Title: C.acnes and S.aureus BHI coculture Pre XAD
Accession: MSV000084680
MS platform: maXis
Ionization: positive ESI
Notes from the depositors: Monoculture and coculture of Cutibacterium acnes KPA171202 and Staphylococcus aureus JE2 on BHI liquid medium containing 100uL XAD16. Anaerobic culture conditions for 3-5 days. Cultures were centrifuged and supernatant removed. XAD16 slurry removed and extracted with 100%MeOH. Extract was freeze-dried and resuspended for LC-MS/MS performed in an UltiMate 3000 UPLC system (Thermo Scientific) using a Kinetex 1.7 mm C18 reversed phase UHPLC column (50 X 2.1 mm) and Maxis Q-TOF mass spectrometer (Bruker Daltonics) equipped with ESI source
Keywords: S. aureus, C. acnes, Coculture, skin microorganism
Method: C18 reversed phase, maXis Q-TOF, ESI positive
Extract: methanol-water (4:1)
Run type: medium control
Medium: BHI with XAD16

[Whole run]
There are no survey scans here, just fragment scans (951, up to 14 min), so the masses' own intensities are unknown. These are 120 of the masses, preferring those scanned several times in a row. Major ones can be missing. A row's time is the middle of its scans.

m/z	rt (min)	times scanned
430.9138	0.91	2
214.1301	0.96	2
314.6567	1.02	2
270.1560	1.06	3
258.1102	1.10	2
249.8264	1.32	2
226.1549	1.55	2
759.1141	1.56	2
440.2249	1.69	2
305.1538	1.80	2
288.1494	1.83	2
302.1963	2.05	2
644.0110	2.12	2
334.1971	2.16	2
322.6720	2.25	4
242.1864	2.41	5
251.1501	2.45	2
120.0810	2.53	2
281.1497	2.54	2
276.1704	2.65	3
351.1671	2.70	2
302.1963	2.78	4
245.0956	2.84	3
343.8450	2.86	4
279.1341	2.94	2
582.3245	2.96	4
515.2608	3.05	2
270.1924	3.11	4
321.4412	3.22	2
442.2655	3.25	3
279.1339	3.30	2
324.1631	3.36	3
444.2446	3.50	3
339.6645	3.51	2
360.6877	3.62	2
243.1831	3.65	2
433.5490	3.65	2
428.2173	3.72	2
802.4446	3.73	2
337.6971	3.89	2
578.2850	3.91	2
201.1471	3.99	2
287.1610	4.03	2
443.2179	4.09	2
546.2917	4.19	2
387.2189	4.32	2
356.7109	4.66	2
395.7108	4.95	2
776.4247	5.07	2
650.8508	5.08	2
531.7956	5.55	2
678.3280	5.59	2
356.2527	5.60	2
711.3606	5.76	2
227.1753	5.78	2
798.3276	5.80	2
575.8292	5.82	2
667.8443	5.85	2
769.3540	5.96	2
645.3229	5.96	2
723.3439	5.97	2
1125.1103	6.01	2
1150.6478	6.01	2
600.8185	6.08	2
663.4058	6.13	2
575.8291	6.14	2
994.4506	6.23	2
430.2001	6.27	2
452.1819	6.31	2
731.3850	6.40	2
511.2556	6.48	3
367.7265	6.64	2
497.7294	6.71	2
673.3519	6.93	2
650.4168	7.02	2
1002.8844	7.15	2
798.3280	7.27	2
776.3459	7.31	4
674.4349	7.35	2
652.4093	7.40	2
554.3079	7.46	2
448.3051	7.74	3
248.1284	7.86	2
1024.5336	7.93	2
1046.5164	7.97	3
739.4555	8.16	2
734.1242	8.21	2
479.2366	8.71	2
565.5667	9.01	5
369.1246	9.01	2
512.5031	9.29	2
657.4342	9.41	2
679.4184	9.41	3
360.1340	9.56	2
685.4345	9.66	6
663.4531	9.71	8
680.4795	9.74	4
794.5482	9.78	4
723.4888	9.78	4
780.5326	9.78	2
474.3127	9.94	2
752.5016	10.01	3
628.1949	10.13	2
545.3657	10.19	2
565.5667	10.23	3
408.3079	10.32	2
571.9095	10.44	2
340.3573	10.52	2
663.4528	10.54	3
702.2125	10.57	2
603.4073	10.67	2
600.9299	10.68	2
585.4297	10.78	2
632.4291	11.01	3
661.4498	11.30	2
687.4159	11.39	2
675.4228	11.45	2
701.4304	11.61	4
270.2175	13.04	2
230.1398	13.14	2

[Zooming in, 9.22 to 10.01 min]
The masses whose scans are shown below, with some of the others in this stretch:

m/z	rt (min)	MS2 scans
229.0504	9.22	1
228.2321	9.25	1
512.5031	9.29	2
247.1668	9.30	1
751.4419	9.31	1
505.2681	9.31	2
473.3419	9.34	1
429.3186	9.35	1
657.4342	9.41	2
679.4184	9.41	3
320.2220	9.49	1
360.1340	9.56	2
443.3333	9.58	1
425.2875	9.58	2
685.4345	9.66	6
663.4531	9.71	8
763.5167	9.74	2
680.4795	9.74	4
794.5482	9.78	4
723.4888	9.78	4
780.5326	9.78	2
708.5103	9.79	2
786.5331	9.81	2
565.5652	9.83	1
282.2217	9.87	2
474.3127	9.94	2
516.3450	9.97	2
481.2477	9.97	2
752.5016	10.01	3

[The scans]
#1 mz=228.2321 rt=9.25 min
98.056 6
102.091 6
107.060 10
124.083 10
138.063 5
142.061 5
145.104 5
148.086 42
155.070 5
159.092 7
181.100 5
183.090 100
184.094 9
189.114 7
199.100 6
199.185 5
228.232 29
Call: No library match. No confident formula.

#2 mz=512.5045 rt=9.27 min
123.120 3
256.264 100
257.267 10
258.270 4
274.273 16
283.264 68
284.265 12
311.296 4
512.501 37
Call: The ion is C32H66NO3+. A better scan would help confirm this.
Assigned peaks:
  256.264 C16H34NO+
  283.264 C18H35O2+
  512.501 C32H66NO3+ (precursor)

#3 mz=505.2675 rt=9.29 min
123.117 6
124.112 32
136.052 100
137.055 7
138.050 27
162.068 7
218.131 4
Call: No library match. No confident formula. Fragments with one fitting formula: 124.112 C8H14N+, 123.117 C9H15+.

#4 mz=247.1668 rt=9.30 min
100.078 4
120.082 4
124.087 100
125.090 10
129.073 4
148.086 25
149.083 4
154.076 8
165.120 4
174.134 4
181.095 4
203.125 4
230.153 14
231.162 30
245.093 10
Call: The ion is C12H19N6+. A better scan would help confirm this.
Assigned peaks:
  124.087 C6H10N3+
  149.083 C7H9N4+ (loss of C5H10N2)

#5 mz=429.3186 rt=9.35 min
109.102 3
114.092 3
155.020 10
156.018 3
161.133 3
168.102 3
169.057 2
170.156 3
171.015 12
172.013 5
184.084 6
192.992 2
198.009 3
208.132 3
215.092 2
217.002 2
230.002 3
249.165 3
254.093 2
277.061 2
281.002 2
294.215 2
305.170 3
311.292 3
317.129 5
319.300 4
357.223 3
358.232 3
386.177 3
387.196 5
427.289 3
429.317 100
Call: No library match. No confident formula. Fragments with one fitting formula: 161.133 C12H17+, 114.092 C6H12NO+.

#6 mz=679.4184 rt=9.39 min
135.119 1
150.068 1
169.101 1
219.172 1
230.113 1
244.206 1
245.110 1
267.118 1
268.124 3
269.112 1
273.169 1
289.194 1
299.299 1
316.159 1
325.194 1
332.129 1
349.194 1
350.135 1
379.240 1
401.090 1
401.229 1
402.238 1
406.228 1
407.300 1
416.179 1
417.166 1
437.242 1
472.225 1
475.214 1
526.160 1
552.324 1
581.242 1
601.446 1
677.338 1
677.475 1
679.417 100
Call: The ion is C39H60NaO8+. This ion alone may not settle the call.

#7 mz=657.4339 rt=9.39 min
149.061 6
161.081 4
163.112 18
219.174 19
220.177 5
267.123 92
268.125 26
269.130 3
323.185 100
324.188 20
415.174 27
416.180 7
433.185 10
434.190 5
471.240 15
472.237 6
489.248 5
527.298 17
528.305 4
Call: Tentatively CC(C)(C)c1cc(CCC(=O)OCC(CO)(CO)COC(=O)CCc2cc(C(C)(C)C)c(O)c(C(C)(C)C)c2)cc(C(C)(C)C)c1O (C39H60O8, [M+H]+).
Candidates for C39H60O8 [M+H]+, with the chance of each:
  CC(C)(C)c1cc(CCC(=O)OCC(CO)(CO)COC(=O)CCc2cc(C(C)(C)C)c(O)c(C(C)(C)C)c2)cc(C(C)(C)C)c1O 0.64
  CC(C)(C)c1cc(CCC(=O)OCC(C)(COC(=O)CCc2cc(C(C)(C)C)c(O)c(C(C)(C)C)c2)C(O)O)cc(C(C)(C)C)c1O 0.07
  none of these 0.29
Assigned peaks:
  163.112 C11H15O+
  219.174 C15H23O+
  267.123 C14H19O5+
  323.185 C18H27O5+
  415.174 C23H27O7+
  433.185 C23H29O8+
  471.240 C27H35O7+
  489.248 C27H37O8+
  527.298 C31H43O7+

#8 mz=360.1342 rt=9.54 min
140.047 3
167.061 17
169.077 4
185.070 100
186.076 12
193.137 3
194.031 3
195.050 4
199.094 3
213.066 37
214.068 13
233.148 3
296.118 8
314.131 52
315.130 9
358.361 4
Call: Tentatively O=C(NC(Cc1ccccc1)C(=O)O)c1nccc2c1[nH]c1ccccc12 (C21H17N3O3, [M+H]+). Likely class: Carboxylic acids and derivatives. A better scan would help confirm this.
Candidates for C21H17N3O3 [M+H]+, with the chance of each:
  O=C(NC(Cc1ccccc1)C(=O)O)c1nccc2c1[nH]c1ccccc12 0.69
  none of these 0.31
Assigned peaks:
  167.061 C11H7N2+
  185.070 C11H9N2O+
  213.066 C12H9N2O2+
  296.118 C20H14N3+ (loss of CH2O2 + H2O)

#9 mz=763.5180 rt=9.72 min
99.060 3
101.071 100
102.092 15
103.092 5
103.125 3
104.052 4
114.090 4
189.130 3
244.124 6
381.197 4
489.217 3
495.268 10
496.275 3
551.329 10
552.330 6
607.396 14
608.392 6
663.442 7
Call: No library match. No confident formula. Fragments with one fitting formula: 102.092 C5H12NO+, 101.071 C4H9N2O+.

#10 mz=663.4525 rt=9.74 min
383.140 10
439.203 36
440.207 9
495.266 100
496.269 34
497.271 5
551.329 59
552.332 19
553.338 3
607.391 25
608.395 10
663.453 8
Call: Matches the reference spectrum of Tris(2,4-di-tert-butylphenyl)phosphate. Formula C42H63O4P, ion [M+H]+, structure CC(C)(C)c1ccc(OP(=O)(Oc2ccc(C(C)(C)C)cc2C(C)(C)C)Oc2ccc(C(C)(C)C)cc2C(C)(C)C)c(C(C)(C)C)c1.
Assigned peaks:
  383.140 C22H24O4P+
  439.203 C26H32O4P+
  495.266 C30H40O4P+
  551.329 C34H48O4P+
  607.391 C38H56O4P+ (loss of C4H8)
  663.453 C42H64O4P+ (precursor)

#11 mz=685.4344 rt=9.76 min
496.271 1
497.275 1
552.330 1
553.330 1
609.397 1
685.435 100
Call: Appears at about the same time as scan 10, and together they fit one molecule, C42H63O4P, as [M+H]+ there and [M+Na]+ here. So this ion is probably C42H63NaO4P+.

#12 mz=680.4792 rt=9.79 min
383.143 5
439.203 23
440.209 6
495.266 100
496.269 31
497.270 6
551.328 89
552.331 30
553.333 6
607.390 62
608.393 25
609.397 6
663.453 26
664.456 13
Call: Appears at about the same time as scan 10, and together they fit one molecule, C42H63O4P, as [M+H]+ there and [M+NH4]+ here. [M+NH4]+ of C42H63O4P, probably Tris(2,4-di-tert-butylphenyl)phosphate, CC(C)(C)c1ccc(OP(=O)(Oc2ccc(C(C)(C)C)cc2C(C)(C)C)Oc2ccc(C(C)(C)C)cc2C(C)(C)C)c(C(C)(C)C)c1. Likely class: Organic phosphoric acids and derivatives.
Candidates for C42H63O4P [M+NH4]+, with the chance of each:
  Tris(2,4-di-tert-butylphenyl)phosphate, CC(C)(C)c1ccc(OP(=O)(Oc2ccc(C(C)(C)C)cc2C(C)(C)C)Oc2ccc(C(C)(C)C)cc2C(C)(C)C)c(C(C)(C)C)c1 0.80
  none of these 0.20
Assigned peaks:
  439.203 C26H32O4P+
  495.266 C30H40O4P+
  551.328 C34H48O4P+
  607.390 C38H56O4P+ (loss of C4H11N)
  663.453 C42H64O4P+ (loss of NH3)

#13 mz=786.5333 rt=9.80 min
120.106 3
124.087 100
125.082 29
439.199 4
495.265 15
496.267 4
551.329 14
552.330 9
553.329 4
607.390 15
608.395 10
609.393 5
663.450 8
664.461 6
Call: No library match. No confident formula. Fragments with one fitting formula: 125.082 C5H9N4+, 124.087 C6H10N3+.

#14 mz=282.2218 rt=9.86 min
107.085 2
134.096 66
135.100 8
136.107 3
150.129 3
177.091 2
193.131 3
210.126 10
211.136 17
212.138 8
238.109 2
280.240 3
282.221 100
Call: C20H28N+; most likely C20H27N as [M+H]+. No structure assigned. A better scan would help confirm this.
Candidates for C20H27N [M+H]+, with the chance of each:
  N-phenyl-4-(2,4,4-trimethylpentan-2-yl)aniline, CC(C)(C)CC(C)(C)c1ccc(Nc2ccccc2)cc1 0.17
  DBDPA, CC(C)(C)c1ccc(Nc2ccc(C(C)(C)C)cc2)cc1 0.13
  N-butan-2-yl-2,4,6-trimethyl-N-(4-methylphenyl)aniline, CCC(C)N(c1ccc(C)cc1)c1c(C)cc(C)cc1C 0.04
  none of these 0.66
Assigned peaks:
  134.096 C9H12N+
  211.136 C15H17N+•
  282.221 C20H28N+ (precursor)

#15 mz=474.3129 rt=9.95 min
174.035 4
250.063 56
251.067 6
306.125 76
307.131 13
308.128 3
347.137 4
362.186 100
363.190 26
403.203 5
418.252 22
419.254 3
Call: Best ion formula, uncertain: C28H45NO3P+. Likely class: Benzene and substituted derivatives.
Candidates for C28H44NO3P [M+H]+, with the chance of each:
  CC(C)(C)c1ccc(OP(N)(=O)Oc2ccc(C(C)(C)C)cc2C(C)(C)C)c(C(C)(C)C)c1 (in silico) 0.18
  none of these 0.82
Assigned peaks:
  250.063 C12H13NO3P+
  306.125 C16H21NO3P+
  362.186 C20H29NO3P+
  418.252 C24H37NO3P+ (loss of C4H8)

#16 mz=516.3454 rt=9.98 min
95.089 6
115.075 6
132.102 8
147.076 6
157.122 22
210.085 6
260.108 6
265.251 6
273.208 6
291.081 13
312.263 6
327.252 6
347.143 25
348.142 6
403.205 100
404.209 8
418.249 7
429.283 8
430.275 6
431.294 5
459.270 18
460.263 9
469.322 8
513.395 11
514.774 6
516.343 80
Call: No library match. No confident formula. Fragments with one fitting formula: 157.122 C9H17O2+, 147.076 C5H11N2O3+, 132.102 C6H14NO2+.

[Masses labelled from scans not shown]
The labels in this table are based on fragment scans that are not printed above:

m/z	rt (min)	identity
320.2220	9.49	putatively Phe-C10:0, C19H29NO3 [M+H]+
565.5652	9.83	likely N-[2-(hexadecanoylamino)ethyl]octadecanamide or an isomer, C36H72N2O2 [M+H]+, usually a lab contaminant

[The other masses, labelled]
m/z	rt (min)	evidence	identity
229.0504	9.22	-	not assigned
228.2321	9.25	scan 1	not assigned
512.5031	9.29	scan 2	probably C32H66NO3+
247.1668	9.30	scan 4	probably C12H19N6+
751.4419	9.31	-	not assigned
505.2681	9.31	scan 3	not assigned
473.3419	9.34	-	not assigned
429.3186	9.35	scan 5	not assigned
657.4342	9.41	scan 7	tentatively CC(C)(C)c1cc(CCC(=O)OCC(CO)(CO)COC(=O)CCc2cc(C(C)(C)C)c(O)c(C(C)(C)C)c2)cc(C(C)(C)C)c1O, C39H60O8 [M+H]+, usually a lab contaminant
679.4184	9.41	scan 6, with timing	probably [M+Na]+ of the molecule that gives 657.4342 (C39H60O8), usually a lab contaminant
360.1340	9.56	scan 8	tentatively O=C(NC(Cc1ccccc1)C(=O)O)c1nccc2c1[nH]c1ccccc12, C21H17N3O3 [M+H]+
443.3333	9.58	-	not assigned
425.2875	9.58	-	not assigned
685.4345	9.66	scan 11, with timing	probably [M+Na]+ of the molecule that gives 663.4531 (putatively Tris(2,4-di-tert-butylphenyl)phosphate), usually a lab contaminant
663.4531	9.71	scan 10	putatively Tris(2,4-di-tert-butylphenyl)phosphate, C42H63O4P [M+H]+, usually a lab contaminant
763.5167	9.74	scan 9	not assigned
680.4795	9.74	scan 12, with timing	probably [M+NH4]+ of the molecule that gives 663.4531 (putatively Tris(2,4-di-tert-butylphenyl)phosphate), usually a lab contaminant
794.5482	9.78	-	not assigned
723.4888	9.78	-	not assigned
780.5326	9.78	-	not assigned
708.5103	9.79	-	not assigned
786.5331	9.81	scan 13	not assigned
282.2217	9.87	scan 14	probably C20H27N [M+H]+
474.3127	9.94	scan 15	tentatively C28H45NO3P+
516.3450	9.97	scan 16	not assigned
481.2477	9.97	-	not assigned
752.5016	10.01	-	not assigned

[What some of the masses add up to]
- At 9.41 min, 2 masses probably come from one molecule, tentatively CC(C)(C)c1cc(CCC(=O)OCC(CO)(CO)COC(=O)CCc2cc(C(C)(C)C)c(O)c(C(C)(C)C)c2)cc(C(C)(C)C)c1O (C39H60O8), usually a lab contaminant: 657.4342 [M+H]+ and 679.4184 [M+Na]+.
- At 9.71 min, 3 masses probably come from one molecule, putatively Tris(2,4-di-tert-butylphenyl)phosphate (C42H63O4P), usually a lab contaminant: 663.4531 [M+H]+, 685.4345 [M+Na]+ and 680.4795 [M+NH4]+.